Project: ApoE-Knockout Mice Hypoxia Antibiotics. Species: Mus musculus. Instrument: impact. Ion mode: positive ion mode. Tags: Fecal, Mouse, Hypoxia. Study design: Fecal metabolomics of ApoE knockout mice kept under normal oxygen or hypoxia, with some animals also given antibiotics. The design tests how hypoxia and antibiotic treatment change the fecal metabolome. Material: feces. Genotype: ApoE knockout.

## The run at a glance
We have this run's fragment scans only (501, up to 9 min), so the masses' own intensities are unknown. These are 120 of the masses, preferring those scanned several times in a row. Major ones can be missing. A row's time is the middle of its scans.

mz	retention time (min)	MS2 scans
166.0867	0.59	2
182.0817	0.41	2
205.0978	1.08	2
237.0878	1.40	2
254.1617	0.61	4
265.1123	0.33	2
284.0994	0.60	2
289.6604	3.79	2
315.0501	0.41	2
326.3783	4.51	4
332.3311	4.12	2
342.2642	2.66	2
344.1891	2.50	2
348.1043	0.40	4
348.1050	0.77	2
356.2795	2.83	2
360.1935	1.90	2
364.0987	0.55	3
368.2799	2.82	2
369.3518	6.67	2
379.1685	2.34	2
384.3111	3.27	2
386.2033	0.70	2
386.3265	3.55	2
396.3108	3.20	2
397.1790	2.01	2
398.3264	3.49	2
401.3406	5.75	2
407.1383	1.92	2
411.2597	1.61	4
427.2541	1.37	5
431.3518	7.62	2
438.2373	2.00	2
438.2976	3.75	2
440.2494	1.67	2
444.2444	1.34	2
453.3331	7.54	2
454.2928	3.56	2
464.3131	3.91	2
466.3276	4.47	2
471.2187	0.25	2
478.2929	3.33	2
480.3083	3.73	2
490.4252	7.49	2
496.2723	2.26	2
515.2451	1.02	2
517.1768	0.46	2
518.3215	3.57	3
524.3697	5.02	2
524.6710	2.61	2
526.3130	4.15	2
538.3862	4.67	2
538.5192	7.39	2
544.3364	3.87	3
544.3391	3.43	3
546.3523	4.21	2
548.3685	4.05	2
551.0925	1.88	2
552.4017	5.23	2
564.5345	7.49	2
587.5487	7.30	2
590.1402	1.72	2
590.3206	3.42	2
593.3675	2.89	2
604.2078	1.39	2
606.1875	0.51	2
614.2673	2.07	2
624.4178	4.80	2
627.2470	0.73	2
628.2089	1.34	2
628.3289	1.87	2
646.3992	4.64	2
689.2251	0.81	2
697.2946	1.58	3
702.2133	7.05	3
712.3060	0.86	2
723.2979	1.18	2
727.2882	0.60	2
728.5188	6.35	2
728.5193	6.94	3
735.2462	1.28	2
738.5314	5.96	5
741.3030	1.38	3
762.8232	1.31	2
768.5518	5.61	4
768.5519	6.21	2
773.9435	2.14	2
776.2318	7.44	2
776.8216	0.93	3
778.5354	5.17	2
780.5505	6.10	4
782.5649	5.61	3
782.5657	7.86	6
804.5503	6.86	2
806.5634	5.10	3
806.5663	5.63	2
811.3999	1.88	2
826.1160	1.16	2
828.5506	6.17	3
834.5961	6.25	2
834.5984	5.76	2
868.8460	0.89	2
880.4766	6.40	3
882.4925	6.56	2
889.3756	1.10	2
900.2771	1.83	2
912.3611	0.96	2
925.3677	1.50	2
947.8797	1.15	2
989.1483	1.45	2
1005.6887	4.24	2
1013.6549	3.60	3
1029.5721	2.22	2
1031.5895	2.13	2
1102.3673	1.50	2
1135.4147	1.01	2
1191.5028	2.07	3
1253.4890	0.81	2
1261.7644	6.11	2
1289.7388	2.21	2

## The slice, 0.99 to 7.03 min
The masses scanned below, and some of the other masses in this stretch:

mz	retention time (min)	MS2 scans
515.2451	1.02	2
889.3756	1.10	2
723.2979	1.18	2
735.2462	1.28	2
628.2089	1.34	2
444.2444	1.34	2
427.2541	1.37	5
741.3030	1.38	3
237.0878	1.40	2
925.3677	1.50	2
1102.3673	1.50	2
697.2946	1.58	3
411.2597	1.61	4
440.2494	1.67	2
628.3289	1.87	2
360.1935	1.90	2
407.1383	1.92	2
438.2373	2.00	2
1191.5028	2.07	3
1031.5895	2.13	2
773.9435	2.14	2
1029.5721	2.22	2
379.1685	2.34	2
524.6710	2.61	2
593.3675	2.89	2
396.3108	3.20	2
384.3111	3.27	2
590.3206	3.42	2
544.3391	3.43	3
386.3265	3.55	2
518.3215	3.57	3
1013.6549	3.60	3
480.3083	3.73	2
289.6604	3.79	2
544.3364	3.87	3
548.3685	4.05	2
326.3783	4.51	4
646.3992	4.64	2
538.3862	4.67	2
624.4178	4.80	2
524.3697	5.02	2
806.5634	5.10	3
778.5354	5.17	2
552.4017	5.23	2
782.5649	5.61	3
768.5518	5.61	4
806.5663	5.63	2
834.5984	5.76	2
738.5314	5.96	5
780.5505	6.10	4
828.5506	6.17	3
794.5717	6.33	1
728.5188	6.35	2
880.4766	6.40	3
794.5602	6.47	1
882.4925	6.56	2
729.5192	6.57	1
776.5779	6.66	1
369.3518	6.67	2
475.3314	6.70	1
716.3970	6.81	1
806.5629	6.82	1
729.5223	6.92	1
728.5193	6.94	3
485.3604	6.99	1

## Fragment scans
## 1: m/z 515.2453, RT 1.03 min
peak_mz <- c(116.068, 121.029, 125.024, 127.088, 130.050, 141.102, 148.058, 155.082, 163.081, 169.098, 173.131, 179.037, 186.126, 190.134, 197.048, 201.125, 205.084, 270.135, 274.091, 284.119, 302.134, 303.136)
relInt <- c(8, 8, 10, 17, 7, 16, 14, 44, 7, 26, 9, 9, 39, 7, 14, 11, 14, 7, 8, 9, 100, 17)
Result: Ion C21H35N6O9+, likely [M+H]+ of C21H34N6O9; structure open. Likely class: Carboxylic acids and derivatives. A better scan would help confirm this.
Assigned peaks: 121.029: C7H5O2+; 125.024: C6H5O3+; 127.088: C6H11N2O+; 130.050: C5H8NO3+; 141.102: C7H13N2O+; 155.082: C7H11N2O2+; 169.098: C8H13N2O2+; 190.134: C11H16N3+; 197.048: C12H7NO2+•; 201.125: C12H15N3+•; 205.084: C8H9N6O+; 274.091: C11H16NO7+; 284.119: C7H18N5O7+; 302.134: C12H20N3O6+
Structure candidates for C21H34N6O9 [M+H]+, most likely first: CC(C)C(NC(=O)C(N)CC(N)=O)C(=O)N1CCCC1C(=O)NCC(=O)NC(CCC(=O)O)C(=O)O (in silico) 17%; other 83%

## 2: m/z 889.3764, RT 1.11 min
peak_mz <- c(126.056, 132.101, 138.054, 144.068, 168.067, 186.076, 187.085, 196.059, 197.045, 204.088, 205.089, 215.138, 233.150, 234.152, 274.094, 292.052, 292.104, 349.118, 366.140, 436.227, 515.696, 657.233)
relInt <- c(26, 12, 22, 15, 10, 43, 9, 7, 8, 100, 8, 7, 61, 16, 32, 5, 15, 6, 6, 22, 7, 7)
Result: Tentative composition C35H61N4O22+.
Assigned peaks: 126.056: C6H8NO2+; 138.054: C7H8NO2+; 144.068: C9H8N2+•; 168.067: C11H8N2+•; 186.076: C8H12NO4+; 204.088: C8H14NO5+; 215.138: C10H19N2O3+; 233.150: C10H21N2O4+; 274.094: C11H16NO7+; 292.104: C11H18NO8+; 366.140: C14H24NO10+

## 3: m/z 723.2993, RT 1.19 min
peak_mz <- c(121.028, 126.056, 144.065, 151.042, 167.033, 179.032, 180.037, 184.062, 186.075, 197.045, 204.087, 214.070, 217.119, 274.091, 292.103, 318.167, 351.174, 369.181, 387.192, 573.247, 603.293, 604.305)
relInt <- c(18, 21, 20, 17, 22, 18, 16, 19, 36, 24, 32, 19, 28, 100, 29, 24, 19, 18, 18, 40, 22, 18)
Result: Fragments with one fitting formula: 144.065 C6H10NO3+. No confident formula. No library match.

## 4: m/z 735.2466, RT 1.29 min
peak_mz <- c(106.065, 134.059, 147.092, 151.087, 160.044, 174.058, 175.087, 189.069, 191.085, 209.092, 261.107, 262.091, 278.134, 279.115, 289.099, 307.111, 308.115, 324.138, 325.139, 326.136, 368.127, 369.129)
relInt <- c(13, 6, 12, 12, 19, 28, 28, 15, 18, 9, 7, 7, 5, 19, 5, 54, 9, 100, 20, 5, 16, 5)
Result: Tentative composition C32H43N6O10S2+.
Assigned peaks: 106.065: C7H8N+; 134.059: C8H8NO+; 147.092: C9H11N2+; 151.087: C8H11N2O+; 160.044: C6H10NO2S+; 174.058: C7H12NO2S+; 175.087: C10H11N2O+; 209.092: C10H13N2O3+

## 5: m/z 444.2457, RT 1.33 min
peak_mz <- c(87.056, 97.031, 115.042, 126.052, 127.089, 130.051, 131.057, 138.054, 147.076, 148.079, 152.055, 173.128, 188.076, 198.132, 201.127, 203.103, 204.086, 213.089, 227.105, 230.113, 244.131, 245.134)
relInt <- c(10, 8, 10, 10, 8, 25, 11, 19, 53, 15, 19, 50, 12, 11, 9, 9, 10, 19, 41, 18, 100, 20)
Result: Ion C19H34N5O7+, likely [M+H]+ of C19H33N5O7; structure open. A better scan would help confirm this.
Assigned peaks: 87.056: C3H7N2O+; 115.042: C8H5N+•; 138.054: C7H8NO2+; 147.076: C5H11N2O3+; 152.055: C4H10NO5+; 201.127: C14H17O+; 203.103: C8H15N2O4+; 204.086: C8H14NO5+; 213.089: C12H11N3O+•; 227.105: C13H13N3O+•; 230.113: C9H16N3O4+; 244.131: C10H18N3O4+

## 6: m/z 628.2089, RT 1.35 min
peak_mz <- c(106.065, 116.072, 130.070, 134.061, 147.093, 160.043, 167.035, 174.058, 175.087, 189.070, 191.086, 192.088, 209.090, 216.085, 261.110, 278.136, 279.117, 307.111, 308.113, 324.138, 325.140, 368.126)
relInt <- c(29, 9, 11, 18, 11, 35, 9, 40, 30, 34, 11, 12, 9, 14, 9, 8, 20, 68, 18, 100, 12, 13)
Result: Fragments with one fitting formula: 116.072 C5H10NO2+, 106.065 C7H8N+. No confident formula. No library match.

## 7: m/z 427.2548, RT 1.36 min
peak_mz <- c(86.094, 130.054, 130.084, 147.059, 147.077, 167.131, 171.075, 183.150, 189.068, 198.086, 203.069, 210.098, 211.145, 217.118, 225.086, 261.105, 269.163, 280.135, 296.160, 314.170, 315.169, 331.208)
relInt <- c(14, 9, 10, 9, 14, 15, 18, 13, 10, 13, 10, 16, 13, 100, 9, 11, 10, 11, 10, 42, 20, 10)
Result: Tentative composition C20H35N4O6+.
Assigned peaks: 147.077: C5H11N2O3+; 183.150: C10H19N2O+; 210.098: C7H16NO6+; 211.145: C11H19N2O2+; 217.118: C9H17N2O4+; 225.086: C10H13N2O4+; 280.135: C18H18NO2+; 296.160: C14H22N3O4+ (loss of C6H13NO2); 314.170: C14H24N3O5+ (loss of C6H11NO)
Structure candidates for C20H34N4O6 [M+H]+, most likely first: CC(C)CC(N)C(=O)N1CCCC1C(=O)N1CCCC1C(=O)NC(C(=O)O)C(C)O (in silico) 6%; CCC(C)C(N)C(=O)N1CCCC1C(=O)N1CCCC1C(=O)NC(C(=O)O)C(C)O (in silico) 4%; other 90%

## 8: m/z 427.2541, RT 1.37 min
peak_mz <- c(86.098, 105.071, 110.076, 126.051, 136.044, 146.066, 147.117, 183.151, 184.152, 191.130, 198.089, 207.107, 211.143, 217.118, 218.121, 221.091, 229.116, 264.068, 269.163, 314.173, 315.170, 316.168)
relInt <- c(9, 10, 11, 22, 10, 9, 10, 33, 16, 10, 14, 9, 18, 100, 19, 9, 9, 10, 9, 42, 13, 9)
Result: Tentative composition C20H35N4O6+. A better scan would help confirm this.
Assigned peaks: 105.071: C8H9+; 147.117: C11H15+; 183.151: C10H19N2O+; 191.130: C10H15N4+; 211.143: C11H19N2O2+; 217.118: C9H17N2O4+; 221.091: C11H13N2O3+; 229.116: C5H17N4O6+ (loss of C15H18); 314.173: C14H24N3O5+ (loss of C6H11NO); 315.170: C18H23N2O3+

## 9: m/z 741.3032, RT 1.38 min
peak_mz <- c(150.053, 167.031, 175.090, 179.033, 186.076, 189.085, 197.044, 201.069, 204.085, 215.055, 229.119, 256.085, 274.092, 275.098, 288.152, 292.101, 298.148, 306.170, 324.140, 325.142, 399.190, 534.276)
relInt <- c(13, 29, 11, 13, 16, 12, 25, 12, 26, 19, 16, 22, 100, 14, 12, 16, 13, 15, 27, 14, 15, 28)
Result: No confident formula. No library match.

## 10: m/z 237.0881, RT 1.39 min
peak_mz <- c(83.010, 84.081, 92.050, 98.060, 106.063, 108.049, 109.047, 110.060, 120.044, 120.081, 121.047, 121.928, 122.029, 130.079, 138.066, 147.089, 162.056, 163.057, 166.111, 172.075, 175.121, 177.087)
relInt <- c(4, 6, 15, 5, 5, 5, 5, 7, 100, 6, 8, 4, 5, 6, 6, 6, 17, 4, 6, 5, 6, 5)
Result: Likely 2-[(4-acetamidobenzoyl)amino]acetic acid, CC(=O)Nc1ccc(C(=O)NCC(=O)O)cc1 (C11H12N2O4, [M+H]+). Likely class: Benzene and substituted derivatives.
Assigned peaks: 84.081: C5H10N+ (loss of C6H3NO4); 92.050: C6H6N+ (loss of C5H7NO4); 98.060: C5H8NO+ (loss of C6H5NO3); 110.060: C6H8NO+ (loss of C5H5NO3); 120.044: C7H6NO+ (loss of C4H7NO3); 120.081: C8H10N+ (loss of C3H3NO4); 162.056: C9H8NO2+ (*C(=O)c1ccc(NC(C)=O)cc1)
Structure candidates for C11H12N2O4 [M+H]+, most likely first: 2-[(4-acetamidobenzoyl)amino]acetic acid, CC(=O)Nc1ccc(C(=O)NCC(=O)O)cc1 71%; other 29%

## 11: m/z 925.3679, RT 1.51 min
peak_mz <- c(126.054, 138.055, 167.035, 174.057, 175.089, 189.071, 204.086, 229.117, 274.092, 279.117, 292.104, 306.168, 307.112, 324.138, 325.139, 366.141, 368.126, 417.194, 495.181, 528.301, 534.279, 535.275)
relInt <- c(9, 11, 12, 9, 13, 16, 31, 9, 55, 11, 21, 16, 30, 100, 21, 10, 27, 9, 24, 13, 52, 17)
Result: No confident formula. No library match.

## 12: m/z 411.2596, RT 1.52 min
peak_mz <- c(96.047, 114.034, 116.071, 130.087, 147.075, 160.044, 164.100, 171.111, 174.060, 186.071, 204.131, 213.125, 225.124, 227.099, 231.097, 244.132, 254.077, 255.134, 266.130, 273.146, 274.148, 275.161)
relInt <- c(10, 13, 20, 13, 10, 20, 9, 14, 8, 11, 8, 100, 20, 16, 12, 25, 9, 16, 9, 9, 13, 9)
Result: [M+H]+ of C20H34N4O5; a weak lead is CC(C)C(N)C(=O)NC(C(=O)N1CCCC1C(=O)N1CCCC1C(=O)O)C(C)C or something close to it. A better scan would help confirm this.
Assigned peaks: 116.071: C5H10NO2+; 130.087: C6H12NO2+; 213.125: C13H15N3+•; 225.124: C11H17N2O3+ (loss of C9H18N2O2); 231.097: C9H15N2O5+ (loss of C11H20N2); 254.077: C10H12N3O5+ (loss of C10H23N); 255.134: C12H19N2O4+ (loss of C8H16N2O); 273.146: C12H21N2O5+ (loss of C8H14N2); 275.161: C12H23N2O5+ (loss of C8H12N2)

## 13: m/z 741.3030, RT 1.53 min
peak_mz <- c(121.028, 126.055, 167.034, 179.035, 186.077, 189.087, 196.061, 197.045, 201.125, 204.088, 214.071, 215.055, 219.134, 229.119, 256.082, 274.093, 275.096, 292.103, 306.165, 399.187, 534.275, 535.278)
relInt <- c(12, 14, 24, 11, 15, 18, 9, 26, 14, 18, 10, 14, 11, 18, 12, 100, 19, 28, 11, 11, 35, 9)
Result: Formula candidates: C29H49N4O18+ 0.16. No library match.

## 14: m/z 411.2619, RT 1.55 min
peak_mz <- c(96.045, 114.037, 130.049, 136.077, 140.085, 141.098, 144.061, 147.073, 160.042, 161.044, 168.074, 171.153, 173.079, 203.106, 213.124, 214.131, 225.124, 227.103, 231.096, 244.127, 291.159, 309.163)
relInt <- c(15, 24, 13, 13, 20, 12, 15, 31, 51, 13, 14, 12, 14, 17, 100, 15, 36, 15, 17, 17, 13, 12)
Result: Ion C20H35N4O5+, likely [M+H]+ of C20H34N4O5; structure open. A better scan would help confirm this.
Assigned peaks: 96.045: C5H6NO+; 136.077: C8H10NO+; 203.106: C13H15O2+; 213.124: C10H17N2O3+ (loss of C10H18N2O2); 225.124: C11H17N2O3+ (loss of C9H18N2O2); 227.103: C10H15N2O4+ (loss of C10H20N2O); 231.096: C9H15N2O5+ (loss of C11H20N2); 291.159: C17H23O4+ (loss of C3H12N4O)
Structure candidates for C20H34N4O5 [M+H]+, most likely first: CC(C)C(N)C(=O)NC(C(=O)N1CCCC1C(=O)N1CCCC1C(=O)O)C(C)C 44%; other 56%

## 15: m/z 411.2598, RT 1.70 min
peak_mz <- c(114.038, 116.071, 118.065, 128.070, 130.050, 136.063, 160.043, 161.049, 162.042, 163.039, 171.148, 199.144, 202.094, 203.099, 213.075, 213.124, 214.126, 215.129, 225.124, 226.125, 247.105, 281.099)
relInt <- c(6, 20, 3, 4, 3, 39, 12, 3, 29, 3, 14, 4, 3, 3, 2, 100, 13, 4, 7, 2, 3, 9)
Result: [M+H]+ of C20H34N4O5; probably CC(C)C(N)C(=O)NC(C(=O)N1CCCC1C(=O)N1CCCC1C(=O)O)C(C)C or a near isomer. Likely class: Polypeptides.
Assigned peaks: 116.071: C5H10NO2+; 136.063: C7H8N2O+•; 162.042: C8H6N2O2+•; 171.148: C9H19N2O+; 213.124: C10H17N2O3+ (loss of C10H18N2O2); 225.124: C11H17N2O3+ (loss of C9H18N2O2)

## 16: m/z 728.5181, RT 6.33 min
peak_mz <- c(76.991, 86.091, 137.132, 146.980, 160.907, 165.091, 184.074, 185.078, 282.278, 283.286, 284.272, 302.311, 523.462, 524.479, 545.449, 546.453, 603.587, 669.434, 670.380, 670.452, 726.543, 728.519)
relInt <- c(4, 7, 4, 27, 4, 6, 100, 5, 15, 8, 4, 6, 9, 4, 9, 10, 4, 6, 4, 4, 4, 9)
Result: Likely the lipid PC 32:3 (C40H74NO8P, [M+H]+).
Assigned peaks: 137.132: C10H17+; 165.091: C10H13O2+; 184.074: C5H15NO4P+; 282.278: C18H36NO+; 546.453: C34H60NO4+ (loss of C6H15O4P); 728.519: C40H75NO8P+ precursor

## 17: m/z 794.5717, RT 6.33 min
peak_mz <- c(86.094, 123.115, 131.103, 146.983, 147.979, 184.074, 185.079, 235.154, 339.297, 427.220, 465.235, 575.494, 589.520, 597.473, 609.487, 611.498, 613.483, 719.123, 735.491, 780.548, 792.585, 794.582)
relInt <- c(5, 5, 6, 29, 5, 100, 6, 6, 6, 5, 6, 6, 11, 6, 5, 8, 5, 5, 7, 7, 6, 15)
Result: Tentative composition C45H81NO8P+.
Assigned peaks: 147.979: C3H3NO4P+; 184.074: C5H15NO4P+; 235.154: C11H23O5+; 589.520: C38H69O4+; 735.491: C42H72O8P+ (loss of C3H9N)

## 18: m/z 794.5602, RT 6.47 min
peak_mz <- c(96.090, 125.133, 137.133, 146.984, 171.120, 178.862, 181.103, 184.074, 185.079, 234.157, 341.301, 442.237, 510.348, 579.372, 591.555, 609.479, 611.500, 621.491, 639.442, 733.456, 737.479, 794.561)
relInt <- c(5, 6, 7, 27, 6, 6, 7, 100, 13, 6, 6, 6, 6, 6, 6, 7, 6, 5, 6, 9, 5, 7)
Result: Fragments with one fitting formula: 137.133 C10H17+, 125.133 C9H17+. No confident formula. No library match.

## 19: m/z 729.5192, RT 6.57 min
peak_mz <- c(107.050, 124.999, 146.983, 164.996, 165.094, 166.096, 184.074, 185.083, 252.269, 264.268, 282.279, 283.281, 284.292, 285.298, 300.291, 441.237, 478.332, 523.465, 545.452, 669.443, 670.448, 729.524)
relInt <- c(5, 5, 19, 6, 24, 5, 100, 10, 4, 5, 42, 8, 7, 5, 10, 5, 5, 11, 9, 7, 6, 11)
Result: Tentative composition C39H74N2O8P+.
Assigned peaks: 107.050: C7H7O+; 184.074: C5H15NO4P+; 252.269: C17H34N+; 264.268: C18H34N+; 282.279: C18H36NO+; 300.291: C18H38NO2+; 441.237: C18H38N2O8P+; 478.332: C24H49NO6P+; 670.448: C36H65NO8P+ (loss of C3H9N); 729.524: C39H74N2O8P+ precursor

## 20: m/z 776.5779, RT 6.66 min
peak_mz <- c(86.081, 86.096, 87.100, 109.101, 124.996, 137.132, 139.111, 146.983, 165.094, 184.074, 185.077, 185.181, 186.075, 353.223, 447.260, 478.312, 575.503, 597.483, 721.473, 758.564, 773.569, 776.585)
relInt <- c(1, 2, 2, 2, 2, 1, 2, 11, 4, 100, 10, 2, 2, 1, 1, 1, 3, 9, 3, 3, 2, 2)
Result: Tentative composition C42H83NO9P+.
Assigned peaks: 146.983: C4H4O4P+; 184.074: C5H15NO4P+; 776.585: C42H83NO9P+ precursor

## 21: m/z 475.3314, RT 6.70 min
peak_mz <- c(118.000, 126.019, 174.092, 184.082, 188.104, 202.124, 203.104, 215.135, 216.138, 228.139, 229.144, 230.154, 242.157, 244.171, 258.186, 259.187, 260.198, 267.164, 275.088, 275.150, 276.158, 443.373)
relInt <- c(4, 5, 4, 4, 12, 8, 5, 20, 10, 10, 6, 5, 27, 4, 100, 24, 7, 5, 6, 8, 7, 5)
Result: Tentative composition C31H43N2O2+. A better scan would help confirm this.
Assigned peaks: 174.092: C11H12NO+; 202.124: C13H16NO+; 216.138: C14H18NO+; 228.139: C15H18NO+; 230.154: C15H20NO+; 244.171: C16H22NO+; 258.186: C17H24NO+

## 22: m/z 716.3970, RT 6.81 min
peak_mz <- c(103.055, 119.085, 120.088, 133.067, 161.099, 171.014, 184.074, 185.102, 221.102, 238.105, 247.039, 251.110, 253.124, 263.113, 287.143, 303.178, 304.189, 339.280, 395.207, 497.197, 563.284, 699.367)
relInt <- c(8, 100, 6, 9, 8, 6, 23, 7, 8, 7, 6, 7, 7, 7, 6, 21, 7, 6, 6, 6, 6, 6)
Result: Fragments with one fitting formula: 119.085 C9H11+, 103.055 C8H7+. No confident formula. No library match.

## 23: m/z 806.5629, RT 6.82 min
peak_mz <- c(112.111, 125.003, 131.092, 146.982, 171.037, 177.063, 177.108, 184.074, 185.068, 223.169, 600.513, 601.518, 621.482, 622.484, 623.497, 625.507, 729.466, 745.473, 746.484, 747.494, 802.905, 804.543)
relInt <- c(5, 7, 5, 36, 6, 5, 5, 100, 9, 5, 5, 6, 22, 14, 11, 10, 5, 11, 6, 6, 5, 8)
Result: Ion C46H81NO8P+, likely [M+H]+ of C46H80NO8P; structure open. Likely class: Glycerophospholipids.
Assigned peaks: 112.111: C7H14N+; 184.074: C5H15NO4P+; 223.169: C14H23O2+; 600.513: C35H71NO4P+; 601.518: C39H69O4+; 621.482: C34H70O7P+ (loss of C12H11NO); 747.494: C43H72O8P+ (loss of C3H9N)

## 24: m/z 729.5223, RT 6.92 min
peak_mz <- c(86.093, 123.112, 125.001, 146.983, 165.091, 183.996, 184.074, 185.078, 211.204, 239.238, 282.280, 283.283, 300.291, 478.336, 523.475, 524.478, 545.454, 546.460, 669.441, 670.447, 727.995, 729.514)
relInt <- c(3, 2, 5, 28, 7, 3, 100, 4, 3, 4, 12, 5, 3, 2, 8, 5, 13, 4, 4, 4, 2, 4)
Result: Tentatively the lipid PC 32:3 (C40H74NO8P, [M+H]+). What was isolated is the M+1 isotope of that ion.

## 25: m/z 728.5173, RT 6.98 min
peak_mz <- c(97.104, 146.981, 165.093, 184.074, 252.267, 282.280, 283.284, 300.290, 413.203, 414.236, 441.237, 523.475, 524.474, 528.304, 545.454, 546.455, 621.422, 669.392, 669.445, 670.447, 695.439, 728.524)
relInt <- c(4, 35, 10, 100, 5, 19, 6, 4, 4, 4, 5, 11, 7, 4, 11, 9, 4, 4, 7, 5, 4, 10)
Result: Likely the lipid PC 32:3 (C40H74NO8P, [M+H]+). A better scan would help confirm this.
Assigned peaks: 184.074: C5H15NO4P+; 282.280: C18H36NO+; 300.290: C18H38NO2+; 545.454: C35H61O4+ (loss of C5H14NO4P); 546.455: C34H60NO4+ (loss of C6H15O4P); 669.445: C37H66O8P+ (loss of C3H9N); 670.447: C36H65NO8P+ (loss of C4H10); 728.524: C40H75NO8P+ precursor

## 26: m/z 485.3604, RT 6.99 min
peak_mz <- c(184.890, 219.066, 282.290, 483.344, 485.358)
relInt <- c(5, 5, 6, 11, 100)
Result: Tentative composition C29H50NaO4+. Another ion of the same compound would help confirm this.

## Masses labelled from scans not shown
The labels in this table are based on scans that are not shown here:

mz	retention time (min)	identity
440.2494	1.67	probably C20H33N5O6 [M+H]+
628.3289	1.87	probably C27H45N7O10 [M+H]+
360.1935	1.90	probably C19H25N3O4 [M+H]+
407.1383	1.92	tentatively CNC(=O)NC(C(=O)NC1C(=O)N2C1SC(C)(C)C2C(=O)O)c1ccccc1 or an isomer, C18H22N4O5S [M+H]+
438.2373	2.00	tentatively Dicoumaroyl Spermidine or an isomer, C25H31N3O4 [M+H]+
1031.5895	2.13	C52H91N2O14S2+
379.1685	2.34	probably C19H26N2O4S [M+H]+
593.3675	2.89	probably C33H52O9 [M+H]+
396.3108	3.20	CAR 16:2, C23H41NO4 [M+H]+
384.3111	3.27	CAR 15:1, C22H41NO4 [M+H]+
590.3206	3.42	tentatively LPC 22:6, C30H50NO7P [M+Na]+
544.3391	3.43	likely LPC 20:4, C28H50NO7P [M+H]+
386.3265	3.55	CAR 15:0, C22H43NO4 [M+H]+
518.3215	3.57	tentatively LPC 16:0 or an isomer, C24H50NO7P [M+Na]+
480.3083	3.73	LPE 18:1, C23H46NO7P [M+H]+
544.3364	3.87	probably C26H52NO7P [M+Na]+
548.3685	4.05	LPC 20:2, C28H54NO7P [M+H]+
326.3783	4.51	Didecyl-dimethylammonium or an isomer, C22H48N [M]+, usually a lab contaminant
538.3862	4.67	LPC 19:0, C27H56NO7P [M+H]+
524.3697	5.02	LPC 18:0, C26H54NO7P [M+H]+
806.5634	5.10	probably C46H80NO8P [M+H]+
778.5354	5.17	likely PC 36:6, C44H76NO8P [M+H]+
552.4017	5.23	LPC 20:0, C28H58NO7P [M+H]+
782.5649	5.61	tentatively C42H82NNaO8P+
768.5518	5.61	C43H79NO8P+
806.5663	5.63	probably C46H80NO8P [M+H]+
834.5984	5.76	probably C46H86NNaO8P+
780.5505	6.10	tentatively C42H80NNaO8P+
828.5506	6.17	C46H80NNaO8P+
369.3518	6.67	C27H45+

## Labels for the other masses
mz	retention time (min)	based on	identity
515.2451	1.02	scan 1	probably C21H34N6O9 [M+H]+
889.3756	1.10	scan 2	tentatively C35H61N4O22+
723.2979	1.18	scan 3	unlabelled
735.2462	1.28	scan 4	tentatively C32H43N6O10S2+
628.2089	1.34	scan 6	unlabelled
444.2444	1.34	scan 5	probably C19H33N5O7 [M+H]+
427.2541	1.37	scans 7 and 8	tentatively C20H35N4O6+
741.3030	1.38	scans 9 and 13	unlabelled
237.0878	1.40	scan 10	likely 2-[(4-acetamidobenzoyl)amino]acetic acid, C11H12N2O4 [M+H]+
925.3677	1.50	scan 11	unlabelled
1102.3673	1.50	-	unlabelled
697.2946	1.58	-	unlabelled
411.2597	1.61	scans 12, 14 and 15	likely CC(C)C(N)C(=O)NC(C(=O)N1CCCC1C(=O)N1CCCC1C(=O)O)C(C)C or an isomer, C20H34N4O5 [M+H]+
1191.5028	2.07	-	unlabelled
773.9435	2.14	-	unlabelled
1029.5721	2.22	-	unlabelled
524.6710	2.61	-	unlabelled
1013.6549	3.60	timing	probably [2M+Na]+ of the molecule that gives 518.3215 (tentatively LPC 16:0 or an isomer)
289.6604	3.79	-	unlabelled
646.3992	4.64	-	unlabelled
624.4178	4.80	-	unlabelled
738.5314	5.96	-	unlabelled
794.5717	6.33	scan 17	tentatively C45H81NO8P+
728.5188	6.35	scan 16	likely PC 32:3, C40H74NO8P [M+H]+
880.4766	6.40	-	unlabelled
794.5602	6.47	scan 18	unlabelled
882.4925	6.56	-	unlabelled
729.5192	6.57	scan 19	tentatively C39H74N2O8P+
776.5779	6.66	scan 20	tentatively C42H83NO9P+
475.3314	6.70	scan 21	tentatively C31H43N2O2+
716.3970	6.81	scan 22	unlabelled
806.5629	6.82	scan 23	probably C46H80NO8P [M+H]+
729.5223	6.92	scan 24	perhaps an isotope peak of C40H75NO8P+
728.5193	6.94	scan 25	likely PC 32:3, C40H74NO8P [M+H]+
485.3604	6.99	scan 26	tentatively C29H50NaO4+

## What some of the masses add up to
- At 3.57 min, 2 masses probably come from one molecule, tentatively LPC 16:0 or an isomer (C24H50NO7P): 518.3215 [M+Na]+ and 1013.6549 [2M+Na]+.